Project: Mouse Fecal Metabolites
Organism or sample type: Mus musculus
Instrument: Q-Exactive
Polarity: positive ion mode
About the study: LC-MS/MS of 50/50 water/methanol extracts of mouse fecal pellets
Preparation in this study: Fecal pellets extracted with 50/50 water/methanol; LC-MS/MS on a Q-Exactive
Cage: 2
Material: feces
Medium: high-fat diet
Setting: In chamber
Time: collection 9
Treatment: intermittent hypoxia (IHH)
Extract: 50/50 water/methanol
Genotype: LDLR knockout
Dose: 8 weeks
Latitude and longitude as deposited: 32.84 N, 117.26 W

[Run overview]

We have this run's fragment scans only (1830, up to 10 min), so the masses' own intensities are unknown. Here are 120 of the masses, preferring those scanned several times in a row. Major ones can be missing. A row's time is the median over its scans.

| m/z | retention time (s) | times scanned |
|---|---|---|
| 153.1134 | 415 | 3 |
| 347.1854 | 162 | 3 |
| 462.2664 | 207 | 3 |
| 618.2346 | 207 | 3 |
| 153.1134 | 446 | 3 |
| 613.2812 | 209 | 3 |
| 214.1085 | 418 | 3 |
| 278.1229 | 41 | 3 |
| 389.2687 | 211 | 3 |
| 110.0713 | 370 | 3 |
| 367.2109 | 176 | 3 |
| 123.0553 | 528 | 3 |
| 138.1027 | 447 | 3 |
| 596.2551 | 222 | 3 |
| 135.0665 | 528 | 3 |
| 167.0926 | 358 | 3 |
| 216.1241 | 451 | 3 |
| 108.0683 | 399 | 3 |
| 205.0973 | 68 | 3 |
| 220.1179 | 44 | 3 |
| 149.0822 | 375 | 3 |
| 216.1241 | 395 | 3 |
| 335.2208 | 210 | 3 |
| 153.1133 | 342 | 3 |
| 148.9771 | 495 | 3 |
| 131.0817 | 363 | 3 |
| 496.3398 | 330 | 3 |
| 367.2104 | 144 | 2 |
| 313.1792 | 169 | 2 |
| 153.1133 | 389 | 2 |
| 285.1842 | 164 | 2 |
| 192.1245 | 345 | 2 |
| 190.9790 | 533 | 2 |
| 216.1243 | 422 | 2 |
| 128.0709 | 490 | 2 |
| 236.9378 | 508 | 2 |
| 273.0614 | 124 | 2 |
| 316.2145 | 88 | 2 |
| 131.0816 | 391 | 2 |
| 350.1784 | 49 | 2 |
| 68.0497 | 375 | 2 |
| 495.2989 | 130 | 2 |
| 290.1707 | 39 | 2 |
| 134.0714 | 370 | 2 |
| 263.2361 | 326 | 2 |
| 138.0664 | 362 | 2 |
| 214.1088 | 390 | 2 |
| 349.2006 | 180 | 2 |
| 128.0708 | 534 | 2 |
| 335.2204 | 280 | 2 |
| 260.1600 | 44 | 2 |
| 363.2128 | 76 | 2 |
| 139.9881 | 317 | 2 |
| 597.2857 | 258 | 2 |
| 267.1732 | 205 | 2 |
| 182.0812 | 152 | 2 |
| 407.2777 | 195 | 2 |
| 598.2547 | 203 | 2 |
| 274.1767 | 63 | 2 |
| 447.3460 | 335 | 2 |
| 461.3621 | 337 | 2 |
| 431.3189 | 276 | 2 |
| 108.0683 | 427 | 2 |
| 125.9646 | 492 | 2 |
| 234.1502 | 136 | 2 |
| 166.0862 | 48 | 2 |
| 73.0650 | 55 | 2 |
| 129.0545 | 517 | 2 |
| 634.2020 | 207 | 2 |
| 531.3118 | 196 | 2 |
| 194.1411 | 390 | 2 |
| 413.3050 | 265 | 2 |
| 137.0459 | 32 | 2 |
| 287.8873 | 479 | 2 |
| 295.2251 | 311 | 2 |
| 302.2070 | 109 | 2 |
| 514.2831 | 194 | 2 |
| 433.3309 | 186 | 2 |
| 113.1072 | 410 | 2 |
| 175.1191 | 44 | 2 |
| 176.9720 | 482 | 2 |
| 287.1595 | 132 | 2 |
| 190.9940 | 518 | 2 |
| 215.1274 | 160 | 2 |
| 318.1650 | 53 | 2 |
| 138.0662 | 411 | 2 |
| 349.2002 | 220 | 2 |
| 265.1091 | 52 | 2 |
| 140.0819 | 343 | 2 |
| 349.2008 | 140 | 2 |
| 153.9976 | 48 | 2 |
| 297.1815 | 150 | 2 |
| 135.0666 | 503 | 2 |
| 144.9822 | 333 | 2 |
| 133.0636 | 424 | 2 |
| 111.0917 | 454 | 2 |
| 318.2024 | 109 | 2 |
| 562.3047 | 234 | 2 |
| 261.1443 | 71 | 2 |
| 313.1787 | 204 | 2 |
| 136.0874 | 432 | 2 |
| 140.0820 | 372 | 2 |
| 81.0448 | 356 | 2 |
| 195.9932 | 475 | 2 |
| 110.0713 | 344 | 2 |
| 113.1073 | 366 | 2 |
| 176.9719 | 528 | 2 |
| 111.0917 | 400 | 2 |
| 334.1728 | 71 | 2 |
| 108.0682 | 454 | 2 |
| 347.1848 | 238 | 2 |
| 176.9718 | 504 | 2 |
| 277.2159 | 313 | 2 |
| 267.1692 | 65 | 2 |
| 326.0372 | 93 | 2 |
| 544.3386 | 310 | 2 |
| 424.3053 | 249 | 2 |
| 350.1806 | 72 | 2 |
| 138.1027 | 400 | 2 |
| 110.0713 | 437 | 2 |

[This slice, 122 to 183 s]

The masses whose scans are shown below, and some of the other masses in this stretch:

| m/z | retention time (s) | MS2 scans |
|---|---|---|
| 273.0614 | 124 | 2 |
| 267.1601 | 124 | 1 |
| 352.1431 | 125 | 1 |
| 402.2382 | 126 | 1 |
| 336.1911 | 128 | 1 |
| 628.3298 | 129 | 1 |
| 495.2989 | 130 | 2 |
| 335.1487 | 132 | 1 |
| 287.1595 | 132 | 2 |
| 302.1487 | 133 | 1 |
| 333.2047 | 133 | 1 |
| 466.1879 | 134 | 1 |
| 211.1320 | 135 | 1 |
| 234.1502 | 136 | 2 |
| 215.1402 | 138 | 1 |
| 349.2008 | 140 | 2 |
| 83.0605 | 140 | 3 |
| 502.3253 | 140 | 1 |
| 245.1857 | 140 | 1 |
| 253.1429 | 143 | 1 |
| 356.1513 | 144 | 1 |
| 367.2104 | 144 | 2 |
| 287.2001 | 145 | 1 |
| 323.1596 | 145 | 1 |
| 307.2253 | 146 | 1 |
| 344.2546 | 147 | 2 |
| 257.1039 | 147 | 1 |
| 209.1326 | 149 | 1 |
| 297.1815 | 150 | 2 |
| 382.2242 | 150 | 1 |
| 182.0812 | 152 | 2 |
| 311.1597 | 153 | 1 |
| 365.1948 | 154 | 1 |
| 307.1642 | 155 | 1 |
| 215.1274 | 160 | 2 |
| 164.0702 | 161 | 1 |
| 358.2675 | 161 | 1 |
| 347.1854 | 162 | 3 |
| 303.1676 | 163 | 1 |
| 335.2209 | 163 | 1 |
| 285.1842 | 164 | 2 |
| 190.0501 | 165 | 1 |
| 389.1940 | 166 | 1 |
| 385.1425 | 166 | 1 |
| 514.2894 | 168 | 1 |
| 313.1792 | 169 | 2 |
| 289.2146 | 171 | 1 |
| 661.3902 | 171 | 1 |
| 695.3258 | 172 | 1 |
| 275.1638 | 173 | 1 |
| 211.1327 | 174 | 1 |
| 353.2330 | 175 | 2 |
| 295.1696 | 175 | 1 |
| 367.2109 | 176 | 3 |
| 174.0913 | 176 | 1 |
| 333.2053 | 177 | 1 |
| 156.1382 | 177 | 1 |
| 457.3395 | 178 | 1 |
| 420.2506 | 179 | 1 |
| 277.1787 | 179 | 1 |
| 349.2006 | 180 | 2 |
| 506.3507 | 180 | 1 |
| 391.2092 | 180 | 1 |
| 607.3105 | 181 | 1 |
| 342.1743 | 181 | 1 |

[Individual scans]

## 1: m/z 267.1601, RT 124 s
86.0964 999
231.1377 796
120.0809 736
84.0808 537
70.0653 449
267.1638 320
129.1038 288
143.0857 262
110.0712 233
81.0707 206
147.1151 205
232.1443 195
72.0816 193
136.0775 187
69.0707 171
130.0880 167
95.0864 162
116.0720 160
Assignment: Small ions: 120.0809 C8H10N+, 86.0964 C5H12N+, 84.0808 C5H10N+, 81.0707 C6H9+, 70.0653 C4H8N+. No confident formula. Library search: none.

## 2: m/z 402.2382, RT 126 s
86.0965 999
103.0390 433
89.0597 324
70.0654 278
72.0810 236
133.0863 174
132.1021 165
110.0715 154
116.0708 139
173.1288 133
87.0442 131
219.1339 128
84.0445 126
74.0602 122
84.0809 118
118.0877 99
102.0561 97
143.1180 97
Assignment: Small ions: 103.0390 C4H7O3+, 89.0597 C4H9O2+, 86.0965 C5H12N+, 72.0810 C4H10N+, 70.0654 C4H8N+. No confident formula. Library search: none.

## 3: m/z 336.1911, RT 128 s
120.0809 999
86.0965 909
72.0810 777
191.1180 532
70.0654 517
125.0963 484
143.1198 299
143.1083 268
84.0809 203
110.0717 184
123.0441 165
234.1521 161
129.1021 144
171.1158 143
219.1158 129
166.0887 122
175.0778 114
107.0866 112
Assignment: [M+H]+ of C17H25N3O4; a weak lead is Ala-Val-Phe, CC(N)C(=O)NC(C(=O)NC(Cc1ccccc1)C(=O)O)C(C)C or something close to it. (p = 0.50)

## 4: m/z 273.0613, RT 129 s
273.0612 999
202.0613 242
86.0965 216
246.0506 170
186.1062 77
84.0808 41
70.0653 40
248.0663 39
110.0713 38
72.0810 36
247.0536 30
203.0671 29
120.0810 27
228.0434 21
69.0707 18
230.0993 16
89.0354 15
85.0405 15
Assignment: Losses from the precursor: HCN to 246.0506. Peaks explained: 246.0506 C11H8N3O4+, 202.0613 C10H8N3O2+. Likely formula C12H8N4O4 ([M+H]+, ion C12H9N4O4+).

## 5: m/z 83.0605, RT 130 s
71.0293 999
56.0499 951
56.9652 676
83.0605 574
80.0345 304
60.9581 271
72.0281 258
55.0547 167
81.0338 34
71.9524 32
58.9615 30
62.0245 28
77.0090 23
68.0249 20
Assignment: Losses from the precursor: HCN to 56.0499. Ion formula C4H7N2+; adduct and structure open. A better scan would help confirm this. Some main peaks are unassigned, so the spectrum may be mixed.

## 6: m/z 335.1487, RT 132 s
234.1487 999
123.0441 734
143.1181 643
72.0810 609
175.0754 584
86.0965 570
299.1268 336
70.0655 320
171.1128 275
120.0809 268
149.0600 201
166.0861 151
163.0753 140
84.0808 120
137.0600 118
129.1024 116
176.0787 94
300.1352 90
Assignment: Losses from the precursor: 2 H2O to 299.1268. Small ions: 120.0809 C8H10N+, 86.0965 C5H12N+, 84.0808 C5H10N+, 72.0810 C4H10N+, 70.0655 C4H8N+. No confident formula. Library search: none.

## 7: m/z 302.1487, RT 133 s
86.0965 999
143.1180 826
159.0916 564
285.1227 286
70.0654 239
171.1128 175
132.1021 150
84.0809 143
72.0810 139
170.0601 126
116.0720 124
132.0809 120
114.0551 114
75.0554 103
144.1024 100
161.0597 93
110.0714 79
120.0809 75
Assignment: Losses from the precursor: NH3 to 285.1227. Fragment formulas: 143.1180 C7H15N2O+, 86.0965 C5H12N+. [M+H]+ of C16H19N3O3; probably trp-pro, NC(Cc1c[nH]c2ccccc12)C(=O)N1CCCC1C(=O)O or a near isomer. (p = 0.78) Class: Carboxylic acids and derivatives.

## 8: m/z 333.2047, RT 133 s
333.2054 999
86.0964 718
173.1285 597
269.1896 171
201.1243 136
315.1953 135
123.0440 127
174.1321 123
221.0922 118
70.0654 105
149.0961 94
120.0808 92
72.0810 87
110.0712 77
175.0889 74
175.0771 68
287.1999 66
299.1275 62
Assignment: Losses from the precursor: H2O to 315.1953, CH2O2 + H2O to 269.1896. Small ions: 120.0808 C8H10N+, 86.0964 C5H12N+, 72.0810 C4H10N+, 70.0654 C4H8N+. No confident formula. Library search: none.

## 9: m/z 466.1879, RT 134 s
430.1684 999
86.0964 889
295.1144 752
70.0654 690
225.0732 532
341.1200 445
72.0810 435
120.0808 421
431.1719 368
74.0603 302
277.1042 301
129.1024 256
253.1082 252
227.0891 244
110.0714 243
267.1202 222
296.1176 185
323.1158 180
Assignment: Losses from the precursor: 2 H2O to 430.1684. Small ions: 120.0808 C8H10N+, 86.0964 C5H12N+, 74.0603 C3H8NO+, 72.0810 C4H10N+, 70.0654 C4H8N+. No confident formula. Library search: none.

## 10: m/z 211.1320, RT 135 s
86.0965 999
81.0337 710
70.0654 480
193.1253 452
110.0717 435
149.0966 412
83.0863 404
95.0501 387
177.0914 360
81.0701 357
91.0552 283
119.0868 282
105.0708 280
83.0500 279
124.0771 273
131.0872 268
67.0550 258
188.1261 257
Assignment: Small ions: 149.0966 C10H13O+, 95.0501 C6H7O+, 86.0965 C5H12N+, 83.0863 C6H11+, 81.0701 C6H9+. No confident formula. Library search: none.

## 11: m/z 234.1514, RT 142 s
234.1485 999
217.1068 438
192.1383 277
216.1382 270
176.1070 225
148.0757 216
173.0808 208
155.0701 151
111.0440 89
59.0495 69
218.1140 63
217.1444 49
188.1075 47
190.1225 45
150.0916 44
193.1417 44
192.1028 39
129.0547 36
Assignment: Small ions: 59.0495 C3H7O+. No confident formula. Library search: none.

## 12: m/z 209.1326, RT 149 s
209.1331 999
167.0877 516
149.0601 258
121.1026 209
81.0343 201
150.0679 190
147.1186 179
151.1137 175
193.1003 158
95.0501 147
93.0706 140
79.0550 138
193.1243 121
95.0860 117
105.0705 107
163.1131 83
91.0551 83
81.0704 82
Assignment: Small ions: 105.0705 C8H9+, 93.0706 C7H9+, 91.0551 C7H7+, 79.0550 C6H7+. No confident formula. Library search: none.

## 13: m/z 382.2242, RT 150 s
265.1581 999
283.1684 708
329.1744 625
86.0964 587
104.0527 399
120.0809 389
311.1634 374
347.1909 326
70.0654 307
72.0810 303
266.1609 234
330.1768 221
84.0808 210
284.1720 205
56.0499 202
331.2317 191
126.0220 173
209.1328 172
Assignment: Tentative composition C20H32NO6+. A better scan would help confirm this. (p = 0.77)

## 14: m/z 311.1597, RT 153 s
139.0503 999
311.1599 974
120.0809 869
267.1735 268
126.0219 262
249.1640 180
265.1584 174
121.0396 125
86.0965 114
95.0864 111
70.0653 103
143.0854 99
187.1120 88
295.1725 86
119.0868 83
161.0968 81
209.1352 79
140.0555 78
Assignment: Small ions: 143.0854 C11H11+, 120.0809 C8H10N+, 95.0864 C7H11+, 86.0965 C5H12N+, 70.0653 C4H8N+. Candidate ion formulas, none certain: C15H23N2O5+, score 0.18. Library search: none.

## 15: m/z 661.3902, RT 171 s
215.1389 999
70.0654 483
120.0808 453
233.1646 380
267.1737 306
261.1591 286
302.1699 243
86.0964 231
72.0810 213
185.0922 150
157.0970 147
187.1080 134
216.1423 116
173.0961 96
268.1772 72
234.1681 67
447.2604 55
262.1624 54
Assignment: Assigned product ions: 215.1389 C10H19N2O3+, 120.0808 C8H10N+, 70.0654 C4H8N+. Likely formula C33H52N6O8 ([M+H]+, ion C33H53N6O8+). (p = 0.99). Class: Polypeptides.
Possible structures for C33H52N6O8 [M+H]+ (probability):
- CC(C)CC(NC(=O)C(N)Cc1ccccc1)C(=O)NC(C(=O)NC(CO)C(=O)N1CCCC1C(=O)NC(C(=O)O)C(C)C)C(C)C (in silico), p=14%
- something else, p=86%

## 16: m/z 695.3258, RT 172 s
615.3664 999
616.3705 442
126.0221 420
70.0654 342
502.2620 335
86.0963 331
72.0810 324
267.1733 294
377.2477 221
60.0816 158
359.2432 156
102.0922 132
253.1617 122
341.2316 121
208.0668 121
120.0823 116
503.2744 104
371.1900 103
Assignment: Small ions: 102.0922 C5H12NO+, 86.0963 C5H12N+, 72.0810 C4H10N+, 70.0654 C4H8N+, 60.0816 C3H10N+. No confident formula. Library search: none.

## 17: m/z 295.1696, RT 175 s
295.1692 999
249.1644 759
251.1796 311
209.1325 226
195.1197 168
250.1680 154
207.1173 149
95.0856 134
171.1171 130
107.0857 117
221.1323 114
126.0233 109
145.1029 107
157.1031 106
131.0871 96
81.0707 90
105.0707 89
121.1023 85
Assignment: Fragment formulas: 251.1796 C19H23+, 249.1644 C19H21+, 209.1325 C16H17+. Ion formula C20H23O2+; adduct and structure open. (p = 0.92).
Possible structures for C20H22O2 [M+H]+ (probability):
- C=C(C)c1ccc2c(c1)CCC1C3=C(CCC21C)C(=O)OC3, p=20%
- something else, p=80%

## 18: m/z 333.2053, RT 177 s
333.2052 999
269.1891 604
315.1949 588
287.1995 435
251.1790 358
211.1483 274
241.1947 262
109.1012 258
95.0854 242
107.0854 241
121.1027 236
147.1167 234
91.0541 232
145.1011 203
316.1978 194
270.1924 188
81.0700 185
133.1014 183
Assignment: Assigned product ions: 315.1949 C20H27O3+, 287.1995 C19H27O2+, 269.1891 C19H25O+. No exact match. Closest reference: a known compound, CC1(C(=O)O)CCCC2(C)C1CCC13CC(CCC21)C1(CO)OC31 ([M+H-H2O]+ 317.2111), shifted by +15.9949 (+O). That gives C20H29O4+. The link is tentative.

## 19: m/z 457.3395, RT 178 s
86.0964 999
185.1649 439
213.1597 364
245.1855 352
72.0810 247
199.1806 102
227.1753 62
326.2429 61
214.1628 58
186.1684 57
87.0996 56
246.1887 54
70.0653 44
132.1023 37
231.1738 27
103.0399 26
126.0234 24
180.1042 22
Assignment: Assigned product ions: 245.1855 C12H25N2O3+, 213.1597 C11H21N2O2+, 185.1649 C10H21N2O+, 86.0964 C5H12N+. Likely formula C23H44N4O5 ([M+H]+, ion C23H45N4O5+). (p = 1.00)

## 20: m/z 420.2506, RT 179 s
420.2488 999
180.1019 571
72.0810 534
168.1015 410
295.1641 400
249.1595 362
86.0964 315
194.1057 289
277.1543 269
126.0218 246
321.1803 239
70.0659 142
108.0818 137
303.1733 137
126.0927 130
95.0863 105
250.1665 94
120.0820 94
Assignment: Ion formula C22H34N3O5+; adduct and structure open. A better scan would help confirm this. (p = 0.93)

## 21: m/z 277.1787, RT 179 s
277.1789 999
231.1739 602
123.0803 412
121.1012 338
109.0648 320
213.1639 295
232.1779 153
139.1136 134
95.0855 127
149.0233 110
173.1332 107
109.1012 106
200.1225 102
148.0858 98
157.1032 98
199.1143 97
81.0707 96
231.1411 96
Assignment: Losses from the precursor: CH2O2 to 231.1739, CH2O2 + H2O to 213.1639. Candidate ion formulas, none certain: C17H25O3+, score 0.72. Under C17H25O3+: fragment formulas: 231.1739 C16H23O+, 123.0803 C8H11O+. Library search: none. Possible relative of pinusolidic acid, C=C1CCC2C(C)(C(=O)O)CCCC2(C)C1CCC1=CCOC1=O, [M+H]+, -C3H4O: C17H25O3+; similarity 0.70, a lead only.

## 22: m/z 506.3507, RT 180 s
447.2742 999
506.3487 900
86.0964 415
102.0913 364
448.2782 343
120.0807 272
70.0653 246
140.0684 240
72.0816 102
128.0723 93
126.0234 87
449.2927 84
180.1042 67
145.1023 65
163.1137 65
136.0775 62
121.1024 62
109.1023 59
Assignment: Small ions: 145.1023 C11H13+, 120.0807 C8H10N+, 86.0964 C5H12N+, 72.0816 C4H10N+, 70.0653 C4H8N+. No confident formula. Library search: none.

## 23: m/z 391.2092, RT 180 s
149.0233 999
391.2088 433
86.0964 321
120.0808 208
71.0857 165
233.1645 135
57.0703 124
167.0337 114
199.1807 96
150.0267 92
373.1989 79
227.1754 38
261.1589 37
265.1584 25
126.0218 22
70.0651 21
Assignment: Small ions: 120.0808 C8H10N+, 86.0964 C5H12N+, 71.0857 C5H11+, 57.0703 C4H9+. No confident formula. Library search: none.

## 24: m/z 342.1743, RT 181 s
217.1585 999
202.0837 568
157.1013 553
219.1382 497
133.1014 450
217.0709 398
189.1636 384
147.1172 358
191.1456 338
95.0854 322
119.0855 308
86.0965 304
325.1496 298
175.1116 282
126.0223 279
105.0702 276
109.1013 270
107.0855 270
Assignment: Losses from the precursor: NH3 to 325.1496. Ion formula C17H28NO4S+; adduct and structure open. A better scan would help confirm this. (p = 0.91)

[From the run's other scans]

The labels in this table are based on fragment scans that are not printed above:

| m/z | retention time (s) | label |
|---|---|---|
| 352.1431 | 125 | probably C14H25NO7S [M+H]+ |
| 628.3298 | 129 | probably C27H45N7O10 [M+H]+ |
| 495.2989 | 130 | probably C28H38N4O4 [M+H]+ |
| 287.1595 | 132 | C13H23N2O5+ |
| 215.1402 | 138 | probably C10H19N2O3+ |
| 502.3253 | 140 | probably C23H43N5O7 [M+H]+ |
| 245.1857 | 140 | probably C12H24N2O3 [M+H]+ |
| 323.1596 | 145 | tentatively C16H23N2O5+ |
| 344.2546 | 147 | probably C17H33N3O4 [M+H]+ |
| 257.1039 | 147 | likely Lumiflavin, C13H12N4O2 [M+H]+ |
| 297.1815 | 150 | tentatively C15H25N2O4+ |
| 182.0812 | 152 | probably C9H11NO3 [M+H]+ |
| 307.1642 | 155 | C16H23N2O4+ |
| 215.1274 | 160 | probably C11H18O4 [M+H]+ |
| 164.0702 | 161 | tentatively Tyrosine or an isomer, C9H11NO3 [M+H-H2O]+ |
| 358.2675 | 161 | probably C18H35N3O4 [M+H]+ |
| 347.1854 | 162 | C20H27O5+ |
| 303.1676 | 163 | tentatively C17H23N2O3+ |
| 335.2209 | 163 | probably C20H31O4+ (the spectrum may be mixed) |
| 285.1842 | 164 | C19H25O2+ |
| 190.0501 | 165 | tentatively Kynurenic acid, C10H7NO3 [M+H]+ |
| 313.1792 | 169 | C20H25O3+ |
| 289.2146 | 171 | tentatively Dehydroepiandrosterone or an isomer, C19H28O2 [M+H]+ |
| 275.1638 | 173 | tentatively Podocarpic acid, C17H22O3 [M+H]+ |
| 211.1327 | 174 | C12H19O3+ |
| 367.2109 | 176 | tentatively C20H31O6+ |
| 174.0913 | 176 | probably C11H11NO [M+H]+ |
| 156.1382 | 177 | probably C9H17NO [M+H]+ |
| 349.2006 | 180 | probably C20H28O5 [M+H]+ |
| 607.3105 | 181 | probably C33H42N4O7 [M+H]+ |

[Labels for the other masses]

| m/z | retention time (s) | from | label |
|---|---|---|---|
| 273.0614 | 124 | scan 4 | probably C12H8N4O4 [M+H]+ |
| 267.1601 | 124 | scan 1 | unassigned |
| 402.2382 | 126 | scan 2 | unassigned |
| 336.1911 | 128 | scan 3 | tentatively Ala-Val-Phe or an isomer, C17H25N3O4 [M+H]+ |
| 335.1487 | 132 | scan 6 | unassigned |
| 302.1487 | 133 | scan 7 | likely trp-pro or an isomer, C16H19N3O3 [M+H]+ |
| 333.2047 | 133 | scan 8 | unassigned |
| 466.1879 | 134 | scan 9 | unassigned |
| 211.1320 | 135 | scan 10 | unassigned |
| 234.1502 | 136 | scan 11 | unassigned |
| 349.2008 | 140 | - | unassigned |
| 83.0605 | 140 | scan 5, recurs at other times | probably C4H7N2+ (the spectrum may be mixed) (perhaps background, or a peak's tail) |
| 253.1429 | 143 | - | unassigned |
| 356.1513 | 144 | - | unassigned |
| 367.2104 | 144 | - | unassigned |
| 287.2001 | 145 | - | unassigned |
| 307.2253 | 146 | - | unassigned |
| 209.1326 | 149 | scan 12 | unassigned |
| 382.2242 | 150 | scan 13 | tentatively C20H32NO6+ |
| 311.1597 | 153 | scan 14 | unassigned |
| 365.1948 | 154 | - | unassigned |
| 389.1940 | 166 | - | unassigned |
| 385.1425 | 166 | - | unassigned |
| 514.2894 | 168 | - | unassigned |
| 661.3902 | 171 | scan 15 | probably C33H52N6O8 [M+H]+ |
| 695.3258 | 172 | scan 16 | unassigned |
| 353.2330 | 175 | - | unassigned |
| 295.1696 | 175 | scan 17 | C20H23O2+ |
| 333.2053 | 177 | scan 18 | C20H29O4+ |
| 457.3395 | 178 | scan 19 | probably C23H44N4O5 [M+H]+ |
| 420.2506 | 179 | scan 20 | probably C22H34N3O5+ |
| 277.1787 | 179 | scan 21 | unassigned |
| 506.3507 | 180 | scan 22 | unassigned |
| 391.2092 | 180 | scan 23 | unassigned |
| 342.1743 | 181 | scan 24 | probably C17H28NO4S+ |